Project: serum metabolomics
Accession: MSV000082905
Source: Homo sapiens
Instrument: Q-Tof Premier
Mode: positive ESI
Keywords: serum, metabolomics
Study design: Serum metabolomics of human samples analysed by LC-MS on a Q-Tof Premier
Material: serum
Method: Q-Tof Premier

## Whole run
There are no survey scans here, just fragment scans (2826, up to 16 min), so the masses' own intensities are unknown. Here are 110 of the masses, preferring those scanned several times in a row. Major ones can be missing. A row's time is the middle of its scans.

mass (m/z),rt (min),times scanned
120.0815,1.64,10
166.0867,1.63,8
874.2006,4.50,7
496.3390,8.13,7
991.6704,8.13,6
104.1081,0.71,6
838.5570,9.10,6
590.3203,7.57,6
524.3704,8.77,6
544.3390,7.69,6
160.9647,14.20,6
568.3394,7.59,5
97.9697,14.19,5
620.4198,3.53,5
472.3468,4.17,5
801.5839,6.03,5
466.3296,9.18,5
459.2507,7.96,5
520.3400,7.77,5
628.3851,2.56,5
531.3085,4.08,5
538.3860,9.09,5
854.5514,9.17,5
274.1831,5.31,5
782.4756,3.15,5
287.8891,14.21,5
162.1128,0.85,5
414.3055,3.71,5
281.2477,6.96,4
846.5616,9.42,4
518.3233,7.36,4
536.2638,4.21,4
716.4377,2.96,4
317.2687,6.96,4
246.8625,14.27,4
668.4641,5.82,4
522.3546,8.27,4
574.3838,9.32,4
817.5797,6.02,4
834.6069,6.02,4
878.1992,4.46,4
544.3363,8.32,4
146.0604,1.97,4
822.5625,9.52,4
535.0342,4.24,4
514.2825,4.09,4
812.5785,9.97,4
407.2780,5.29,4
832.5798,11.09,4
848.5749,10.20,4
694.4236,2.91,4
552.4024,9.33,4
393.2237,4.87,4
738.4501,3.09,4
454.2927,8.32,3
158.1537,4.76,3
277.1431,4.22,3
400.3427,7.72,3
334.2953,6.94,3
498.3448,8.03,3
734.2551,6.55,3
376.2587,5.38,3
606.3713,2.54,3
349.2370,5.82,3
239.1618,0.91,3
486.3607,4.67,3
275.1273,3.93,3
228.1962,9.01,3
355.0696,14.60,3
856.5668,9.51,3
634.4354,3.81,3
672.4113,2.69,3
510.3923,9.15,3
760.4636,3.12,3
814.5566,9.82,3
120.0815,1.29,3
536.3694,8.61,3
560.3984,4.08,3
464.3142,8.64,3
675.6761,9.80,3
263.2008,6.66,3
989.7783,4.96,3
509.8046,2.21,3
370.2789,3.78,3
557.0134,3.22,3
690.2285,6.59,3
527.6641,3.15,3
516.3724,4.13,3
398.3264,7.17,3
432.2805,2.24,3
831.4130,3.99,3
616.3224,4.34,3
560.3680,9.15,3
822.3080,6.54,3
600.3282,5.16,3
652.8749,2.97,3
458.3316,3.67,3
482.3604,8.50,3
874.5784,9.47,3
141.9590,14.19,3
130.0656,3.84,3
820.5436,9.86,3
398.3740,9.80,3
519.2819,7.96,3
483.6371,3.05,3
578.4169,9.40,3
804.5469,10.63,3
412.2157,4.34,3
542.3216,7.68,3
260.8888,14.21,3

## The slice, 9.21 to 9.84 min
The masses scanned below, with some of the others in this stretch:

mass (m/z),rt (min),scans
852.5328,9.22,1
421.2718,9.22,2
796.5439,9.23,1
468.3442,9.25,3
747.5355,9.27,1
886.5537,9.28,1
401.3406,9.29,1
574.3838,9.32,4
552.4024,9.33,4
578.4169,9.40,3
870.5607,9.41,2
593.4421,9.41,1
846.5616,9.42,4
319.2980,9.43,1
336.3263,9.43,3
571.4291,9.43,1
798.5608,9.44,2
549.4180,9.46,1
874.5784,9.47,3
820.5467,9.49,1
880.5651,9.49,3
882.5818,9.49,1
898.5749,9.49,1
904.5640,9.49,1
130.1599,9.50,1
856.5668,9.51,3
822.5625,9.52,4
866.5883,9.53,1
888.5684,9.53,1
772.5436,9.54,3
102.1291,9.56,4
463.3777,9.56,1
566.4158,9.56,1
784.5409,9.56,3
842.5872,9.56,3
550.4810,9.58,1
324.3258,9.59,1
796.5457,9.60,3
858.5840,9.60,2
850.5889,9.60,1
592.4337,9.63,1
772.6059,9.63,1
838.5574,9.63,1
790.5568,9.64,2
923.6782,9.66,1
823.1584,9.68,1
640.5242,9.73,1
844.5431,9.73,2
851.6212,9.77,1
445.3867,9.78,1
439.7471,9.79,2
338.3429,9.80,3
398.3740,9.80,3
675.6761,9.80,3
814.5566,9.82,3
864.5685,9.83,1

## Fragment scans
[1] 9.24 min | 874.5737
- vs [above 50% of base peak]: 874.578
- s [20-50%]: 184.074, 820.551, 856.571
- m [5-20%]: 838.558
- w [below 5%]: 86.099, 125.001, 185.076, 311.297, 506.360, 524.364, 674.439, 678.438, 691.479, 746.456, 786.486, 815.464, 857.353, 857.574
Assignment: Tentative composition C46H85NO12P+.
Peak formulas, by exact mass: 184.074 = C5H15NO4P+ | 506.360 = C26H53NO6P+ | 820.551 = C46H79NO9P+ loss of 3 H2O | 838.558 = C46H81NO10P+ loss of 2 H2O | 856.571 = C46H83NO11P+ loss of H2O | 874.578 = C46H85NO12P+ precursor
Possible structures for C46H84NO12P [M+H]+ (probability): CCC=CCC(O)C=CC1OC(O)CC(O)C1CC=CCCCC(=O)OC(COC(=O)CCCCCCCCCCCCCCCCC)COP(=O)([O-])OCC[N+](C)(C)C 0.22 | CCCCCCCCCCCCCCCCCC(=O)OCC(COP(=O)([O-])OCC[N+](C)(C)C)OC(=O)CCCC=CCC1C2CC(OO2)C1C=CC(CCCCC)OO 0.10 | CCCCCCC=CCCCCCCCCCC(=O)OC(COC(=O)CCCCC(=O)CC1C(O)CC(O)C1C=CC(O)CCCCC)COP(=O)([O-])OCC[N+](C)(C)C 0.07 | CCCCCCC=CCCCCCCCCCC(=O)OC(COC(=O)CCCC=CCC1C(O)CC(O)OC1C=CC(O)CCCCC)COP(=O)([O-])OCC[N+](C)(C)C 0.03 | other 0.58

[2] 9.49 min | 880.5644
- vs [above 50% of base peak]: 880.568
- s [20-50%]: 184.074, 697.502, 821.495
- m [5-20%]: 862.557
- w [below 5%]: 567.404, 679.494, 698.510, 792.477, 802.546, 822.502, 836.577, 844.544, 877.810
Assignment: Tentative composition C46H84NNaO11P+. This ion alone may not settle the call.
Peak formulas, by exact mass: 821.495 = C43H75NaO11P+ loss of C3H9N | 862.557 = C46H82NNaO10P+ loss of H2O | 880.568 = C46H84NNaO11P+ precursor

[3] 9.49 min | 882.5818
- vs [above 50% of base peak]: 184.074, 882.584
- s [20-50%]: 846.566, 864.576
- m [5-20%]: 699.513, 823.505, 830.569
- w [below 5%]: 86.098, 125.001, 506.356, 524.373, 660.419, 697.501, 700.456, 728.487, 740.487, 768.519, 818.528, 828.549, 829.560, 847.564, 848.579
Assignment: Tentatively the lipid PC 40:6;O3 (C48H84NO11P, [M+H]+). This ion alone may not settle the call.
Peak formulas, by exact mass: 184.074 = C5H15NO4P+ | 828.549 = C44H79NO11P+ loss of C4H6 | 846.566 = C48H81NO9P+ loss of 2 H2O | 864.576 = C48H83NO10P+ loss of H2O | 882.584 = C48H85NO11P+ precursor

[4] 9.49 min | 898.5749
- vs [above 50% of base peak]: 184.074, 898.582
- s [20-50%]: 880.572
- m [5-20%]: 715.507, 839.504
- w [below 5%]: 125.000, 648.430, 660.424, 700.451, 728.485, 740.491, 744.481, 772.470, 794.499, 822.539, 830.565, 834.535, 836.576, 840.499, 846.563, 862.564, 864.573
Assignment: Tentative composition C48H85NO12P+.
Peak formulas, by exact mass: 184.074 = C5H15NO4P+ | 660.424 = C34H63NO9P+ | 836.576 = C47H83NO9P+ loss of CH2O3 | 839.504 = C45H76O12P+ loss of C3H9N | 862.564 = C48H81NO10P+ loss of 2 H2O | 880.572 = C48H83NO11P+ loss of H2O | 898.582 = C48H85NO12P+ precursor

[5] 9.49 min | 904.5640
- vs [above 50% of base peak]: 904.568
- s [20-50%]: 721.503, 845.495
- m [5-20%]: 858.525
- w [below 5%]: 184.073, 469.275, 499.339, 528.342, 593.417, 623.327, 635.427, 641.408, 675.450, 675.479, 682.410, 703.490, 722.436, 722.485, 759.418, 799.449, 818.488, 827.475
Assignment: Appears at about the same time as scan 3, and the two masses fit one molecule, C48H84NO11P, as [M+H]+ there and [M+Na]+ here. Likely the lipid PC 40:6;O3 (C48H84NO11P, [M+Na]+).
Peak formulas, by exact mass: 759.418 = C40H65NaO10P+ | 845.495 = C45H75NaO11P+ loss of C3H9N | 858.525 = C46H78NNaO10P+ loss of C2H6O | 904.568 = C48H84NNaO11P+ precursor

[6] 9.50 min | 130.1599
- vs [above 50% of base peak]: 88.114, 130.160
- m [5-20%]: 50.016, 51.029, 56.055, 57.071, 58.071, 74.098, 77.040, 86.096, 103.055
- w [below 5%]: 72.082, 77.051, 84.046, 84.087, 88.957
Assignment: Precursor loses C3H6 to 88.114, C4H8 to 74.098. Small ions: 86.096 C5H12N+, 57.071 C4H9+.

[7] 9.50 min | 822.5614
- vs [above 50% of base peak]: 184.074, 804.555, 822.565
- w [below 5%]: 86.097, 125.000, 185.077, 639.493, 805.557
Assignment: Likely the lipid PC 38:6;O (C46H80NO9P, [M+H]+).
Peak formulas, by exact mass: 184.074 = C5H15NO4P+ | 804.555 = C46H79NO8P+ loss of H2O | 822.565 = C46H81NO9P+ precursor

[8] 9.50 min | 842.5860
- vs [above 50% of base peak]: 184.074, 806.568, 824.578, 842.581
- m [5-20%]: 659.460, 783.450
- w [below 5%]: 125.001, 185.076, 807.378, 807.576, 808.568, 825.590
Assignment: Precursor loses H2O to 824.578, 2 H2O to 806.568.

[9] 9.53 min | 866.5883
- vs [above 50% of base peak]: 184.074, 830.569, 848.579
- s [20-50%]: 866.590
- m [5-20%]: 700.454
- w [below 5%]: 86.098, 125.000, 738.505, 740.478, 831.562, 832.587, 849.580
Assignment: Tentatively the lipid PC 40:6;O2 (C48H84NO10P, [M+H]+).
Peak formulas, by exact mass: 184.074 = C5H15NO4P+ | 700.454 = C37H67NO9P+ | 738.505 = C41H73NO8P+ | 830.569 = C48H81NO8P+ loss of 2 H2O | 848.579 = C48H83NO9P+ loss of H2O | 866.590 = C48H85NO10P+ precursor

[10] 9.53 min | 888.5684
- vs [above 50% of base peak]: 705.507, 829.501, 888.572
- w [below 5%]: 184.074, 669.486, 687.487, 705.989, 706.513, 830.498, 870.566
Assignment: Elutes with scan 9, and together they fit one molecule, C48H84NO10P, as [M+H]+ there and [M+Na]+ here. The ion is then C48H84NNaO10P+.
Peak formulas, by exact mass: 829.501 = C45H75NaO10P+ loss of C3H9N | 888.572 = C48H84NNaO10P+ precursor

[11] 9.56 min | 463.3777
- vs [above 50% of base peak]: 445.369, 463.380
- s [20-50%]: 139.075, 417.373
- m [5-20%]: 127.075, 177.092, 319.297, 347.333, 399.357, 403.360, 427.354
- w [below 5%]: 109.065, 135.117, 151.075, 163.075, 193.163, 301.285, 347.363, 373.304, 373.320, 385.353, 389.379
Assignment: Tentative composition C29H51O4+.
Peak formulas, by exact mass: 109.065 = C7H9O+ | 127.075 = C7H11O2+ | 135.117 = C10H15+ | 139.075 = C8H11O2+ | 151.075 = C9H11O2+ | 163.075 = C10H11O2+ | 177.092 = C11H13O2+ | 347.333 = C24H43O+ | 389.379 = C27H49O+ loss of C2H2O3 | 403.360 = C27H47O2+ loss of C2H4O2 | 417.373 = C28H49O2+ loss of CH2O2 | 445.369 = C29H49O3+ loss of H2O | 463.380 = C29H51O4+ precursor
Possible structures for C29H50O4 [M+H]+ (probability): Alpha-Tocospiro A, CC(=O)C1(O)C(C)=C(C)C(=O)C12CCC(C)(CCCC(C)CCCC(C)CCCC(C)C)O2 0.23 | CC(=O)C12OC(C)(CCCC(C)CCCC(C)CCCC(C)C)CCC1(O)C(=O)C(C)=C2C 0.07 | CC1=C(C)C(=O)C2(C)OC(C)(CCCC(C)CCCC(C)CCCC(C)C)CCC2(O)C1=O 0.05 | CC1=C(C)C(=O)C2(CCC(C)(O)CCCC(C)CCCC(C)CCCC(C)C)OC2(C)C1=O 0.05 | CC1=C(C)C(=O)C2(CCC(C)(CCCC(C)CCCC(C)CCCC(C)C)O2)C(C)(O)C1=O 0.05 | other 0.55

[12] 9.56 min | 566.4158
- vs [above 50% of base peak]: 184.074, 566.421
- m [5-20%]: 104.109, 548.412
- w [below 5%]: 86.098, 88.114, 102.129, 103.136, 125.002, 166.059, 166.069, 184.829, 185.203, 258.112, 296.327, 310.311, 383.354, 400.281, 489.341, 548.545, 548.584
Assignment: Likely the lipid LPC 21:0 (C29H60NO7P, [M+H]+).
Peak formulas, by exact mass: 86.098 = C5H12N+ | 125.002 = C2H6O4P+ | 184.074 = C5H15NO4P+ | 548.412 = C29H59NO6P+ loss of H2O | 566.421 = C29H61NO7P+ precursor

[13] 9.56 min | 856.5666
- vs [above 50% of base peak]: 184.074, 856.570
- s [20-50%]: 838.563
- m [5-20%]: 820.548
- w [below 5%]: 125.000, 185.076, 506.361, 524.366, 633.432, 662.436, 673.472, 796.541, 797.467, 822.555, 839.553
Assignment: Precursor loses H2O to 838.563, 2 H2O to 820.548.

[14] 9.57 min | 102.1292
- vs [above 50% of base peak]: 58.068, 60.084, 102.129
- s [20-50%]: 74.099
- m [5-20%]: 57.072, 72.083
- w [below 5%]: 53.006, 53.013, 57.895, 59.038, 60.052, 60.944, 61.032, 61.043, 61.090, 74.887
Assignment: Precursor loses C2H4 to 74.099, C2H7N to 57.072.

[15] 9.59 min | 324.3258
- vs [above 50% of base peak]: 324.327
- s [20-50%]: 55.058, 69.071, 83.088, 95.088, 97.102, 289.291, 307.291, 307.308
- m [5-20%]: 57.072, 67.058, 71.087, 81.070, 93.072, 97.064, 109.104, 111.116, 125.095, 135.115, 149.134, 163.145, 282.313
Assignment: Ion formula C21H42NO+; adduct and structure open. This scan alone may not settle the call.

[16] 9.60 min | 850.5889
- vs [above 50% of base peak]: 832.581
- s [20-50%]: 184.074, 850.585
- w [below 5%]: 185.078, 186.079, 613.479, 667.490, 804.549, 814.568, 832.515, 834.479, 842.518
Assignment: Likely the lipid PC 40:6;O (C48H84NO9P, [M+H]+).
Peak formulas, by exact mass: 184.074 = C5H15NO4P+ | 832.581 = C48H83NO8P+ loss of H2O

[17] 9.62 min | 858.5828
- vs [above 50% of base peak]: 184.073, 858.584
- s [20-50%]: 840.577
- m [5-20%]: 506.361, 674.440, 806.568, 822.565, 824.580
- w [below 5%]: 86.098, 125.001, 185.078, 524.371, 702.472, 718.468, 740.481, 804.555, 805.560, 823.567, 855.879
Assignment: Tentatively CCCCCCCCCCCCCCCCCC(=O)OCC(COP(=O)([O-])OCC[N+](C)(C)C)OC(=O)CCCC=CCC1C(O)CC(=O)C1C=CC(O)CCCCC or a related isomer (C46H84NO11P, [M+H]+).
Peak formulas, by exact mass: 184.073 = C5H15NO4P+ | 506.361 = C26H53NO6P+ | 674.440 = C35H65NO9P+ | 702.472 = C37H69NO9P+ | 804.555 = C46H79NO8P+ loss of 3 H2O | 822.565 = C46H81NO9P+ loss of 2 H2O | 840.577 = C46H83NO10P+ loss of H2O | 858.584 = C46H85NO11P+ precursor

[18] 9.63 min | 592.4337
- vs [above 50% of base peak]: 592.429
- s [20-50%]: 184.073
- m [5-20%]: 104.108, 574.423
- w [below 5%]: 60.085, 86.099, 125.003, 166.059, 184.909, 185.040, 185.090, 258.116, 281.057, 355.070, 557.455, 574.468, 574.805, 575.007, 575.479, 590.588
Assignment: lysophosphatidylcholine; LPC 23:1; C31H62NO7P; [M+H]+.
Peak formulas, by exact mass: 104.108 = C5H14NO+ | 184.073 = C5H15NO4P+ | 574.423 = C31H61NO6P+ loss of H2O | 592.429 = C31H63NO7P+ precursor

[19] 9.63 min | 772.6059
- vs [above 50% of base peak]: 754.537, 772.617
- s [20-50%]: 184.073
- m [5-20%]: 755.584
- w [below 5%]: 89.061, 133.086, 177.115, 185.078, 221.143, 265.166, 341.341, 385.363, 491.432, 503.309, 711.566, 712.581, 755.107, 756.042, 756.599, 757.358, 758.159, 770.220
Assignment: Precursor loses NH3 to 755.584. Small ions: 89.061 C4H9O2+.

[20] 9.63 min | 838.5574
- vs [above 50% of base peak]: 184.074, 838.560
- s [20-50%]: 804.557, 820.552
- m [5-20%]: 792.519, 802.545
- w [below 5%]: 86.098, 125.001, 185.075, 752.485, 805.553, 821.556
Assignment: C46H81NO10P+; most likely C46H80NO10P as [M+H]+. No structure assigned.
Peak formulas, by exact mass: 184.074 = C5H15NO4P+ | 792.519 = C44H75NO9P+ loss of C2H6O | 802.545 = C46H77NO8P+ loss of 2 H2O | 820.552 = C46H79NO9P+ loss of H2O | 838.560 = C46H81NO10P+ precursor

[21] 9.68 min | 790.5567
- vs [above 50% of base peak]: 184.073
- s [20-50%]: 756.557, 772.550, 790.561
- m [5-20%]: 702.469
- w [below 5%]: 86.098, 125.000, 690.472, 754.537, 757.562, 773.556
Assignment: Tentative composition C42H81NO10P+.
Peak formulas, by exact mass: 184.073 = C5H15NO4P+ | 702.469 = C37H69NO9P+ loss of C5H12O | 754.537 = C42H77NO8P+ loss of 2 H2O | 772.550 = C42H79NO9P+ loss of H2O | 790.561 = C42H81NO10P+ precursor

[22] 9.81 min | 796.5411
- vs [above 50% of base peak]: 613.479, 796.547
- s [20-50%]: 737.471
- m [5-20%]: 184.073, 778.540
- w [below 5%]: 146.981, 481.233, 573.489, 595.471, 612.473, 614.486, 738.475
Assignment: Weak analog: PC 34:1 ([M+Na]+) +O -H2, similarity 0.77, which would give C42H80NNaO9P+. Precursor loses C3H9N to 737.471.

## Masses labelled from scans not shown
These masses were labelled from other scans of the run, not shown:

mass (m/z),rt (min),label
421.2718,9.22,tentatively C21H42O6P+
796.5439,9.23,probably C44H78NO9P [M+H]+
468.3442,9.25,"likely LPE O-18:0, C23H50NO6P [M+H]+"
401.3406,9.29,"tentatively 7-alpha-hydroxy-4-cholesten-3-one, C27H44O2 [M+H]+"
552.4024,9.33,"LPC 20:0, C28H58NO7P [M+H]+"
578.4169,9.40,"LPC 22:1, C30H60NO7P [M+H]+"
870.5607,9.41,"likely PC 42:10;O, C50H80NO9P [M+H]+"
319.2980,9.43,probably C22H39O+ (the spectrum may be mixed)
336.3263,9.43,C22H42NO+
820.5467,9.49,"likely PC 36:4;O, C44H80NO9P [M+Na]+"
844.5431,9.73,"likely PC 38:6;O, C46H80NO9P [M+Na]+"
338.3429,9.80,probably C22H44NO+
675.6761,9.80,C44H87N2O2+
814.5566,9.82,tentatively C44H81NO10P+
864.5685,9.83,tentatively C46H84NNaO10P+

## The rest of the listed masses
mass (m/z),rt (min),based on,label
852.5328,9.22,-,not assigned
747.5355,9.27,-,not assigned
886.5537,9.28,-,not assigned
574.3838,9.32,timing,probably [M+Na]+ of the molecule that gives 552.4024 (LPC 20:0)
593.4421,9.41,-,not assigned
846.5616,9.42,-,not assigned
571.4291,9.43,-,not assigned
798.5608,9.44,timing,probably [M+H]+ of the molecule that gives 820.5467 (likely PC 36:4;O)
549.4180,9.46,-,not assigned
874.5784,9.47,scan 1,tentatively C46H85NO12P+
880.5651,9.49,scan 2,tentatively C46H84NNaO11P+
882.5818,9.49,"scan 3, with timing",probably [M+H]+ of the molecule that gives 904.5640 (likely PC 40:6;O3)
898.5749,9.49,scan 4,tentatively C48H85NO12P+
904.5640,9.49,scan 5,"likely PC 40:6;O3, C48H84NO11P [M+Na]+"
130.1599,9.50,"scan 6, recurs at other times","not assigned (perhaps background, or a peak's tail)"
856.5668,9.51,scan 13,not assigned
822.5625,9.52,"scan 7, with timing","likely PC 38:6;O, C46H80NO9P [M+H]+, though it may just be [M+H-2H2O]+ of the molecule that gives 858.5840 (C46H84NO11P)"
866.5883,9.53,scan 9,"tentatively PC 40:6;O2, C48H84NO10P [M+H]+"
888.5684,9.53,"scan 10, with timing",probably [M+Na]+ of the molecule that gives 866.5883 (tentatively PC 40:6;O2)
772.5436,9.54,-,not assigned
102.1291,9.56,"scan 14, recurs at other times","not assigned (perhaps background, or a peak's tail)"
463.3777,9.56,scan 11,tentatively C29H51O4+
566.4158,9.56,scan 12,"likely LPC 21:0, C29H60NO7P [M+H]+"
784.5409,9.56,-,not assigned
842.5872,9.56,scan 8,not assigned
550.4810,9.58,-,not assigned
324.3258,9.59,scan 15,probably C21H42NO+
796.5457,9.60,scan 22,not assigned
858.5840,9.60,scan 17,"tentatively CCCCCCCCCCCCCCCCCC(=O)OCC(COP(=O)([O-])OCC[N+](C)(C)C)OC(=O)CCCC=CCC1C(O)CC(=O)C1C=CC(O)CCCCC or an isomer, C46H84NO11P [M+H]+"
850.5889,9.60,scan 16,"likely PC 40:6;O, C48H84NO9P [M+H]+"
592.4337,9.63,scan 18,"LPC 23:1, C31H62NO7P [M+H]+"
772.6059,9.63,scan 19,not assigned
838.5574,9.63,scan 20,probably C46H80NO10P [M+H]+
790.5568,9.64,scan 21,tentatively C42H81NO10P+
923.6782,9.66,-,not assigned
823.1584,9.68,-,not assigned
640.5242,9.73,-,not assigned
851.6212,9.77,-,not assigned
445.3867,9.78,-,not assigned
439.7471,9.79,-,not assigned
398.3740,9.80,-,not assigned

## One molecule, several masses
- At 9.33 min, 2 masses probably come from one molecule, LPC 20:0 (C28H58NO7P): 552.4024 [M+H]+ and 574.3838 [M+Na]+.
- At 9.49 min, 2 masses probably come from one molecule, likely PC 36:4;O (C44H80NO9P): 820.5467 [M+Na]+ and 798.5608 [M+H]+.
- At 9.49 min, 2 masses probably come from one molecule, likely PC 40:6;O3 (C48H84NO11P): 904.5640 [M+Na]+ and 882.5818 [M+H]+.
- At 9.53 min, 2 masses probably come from one molecule, tentatively PC 40:6;O2 (C48H84NO10P): 866.5883 [M+H]+ and 888.5684 [M+Na]+.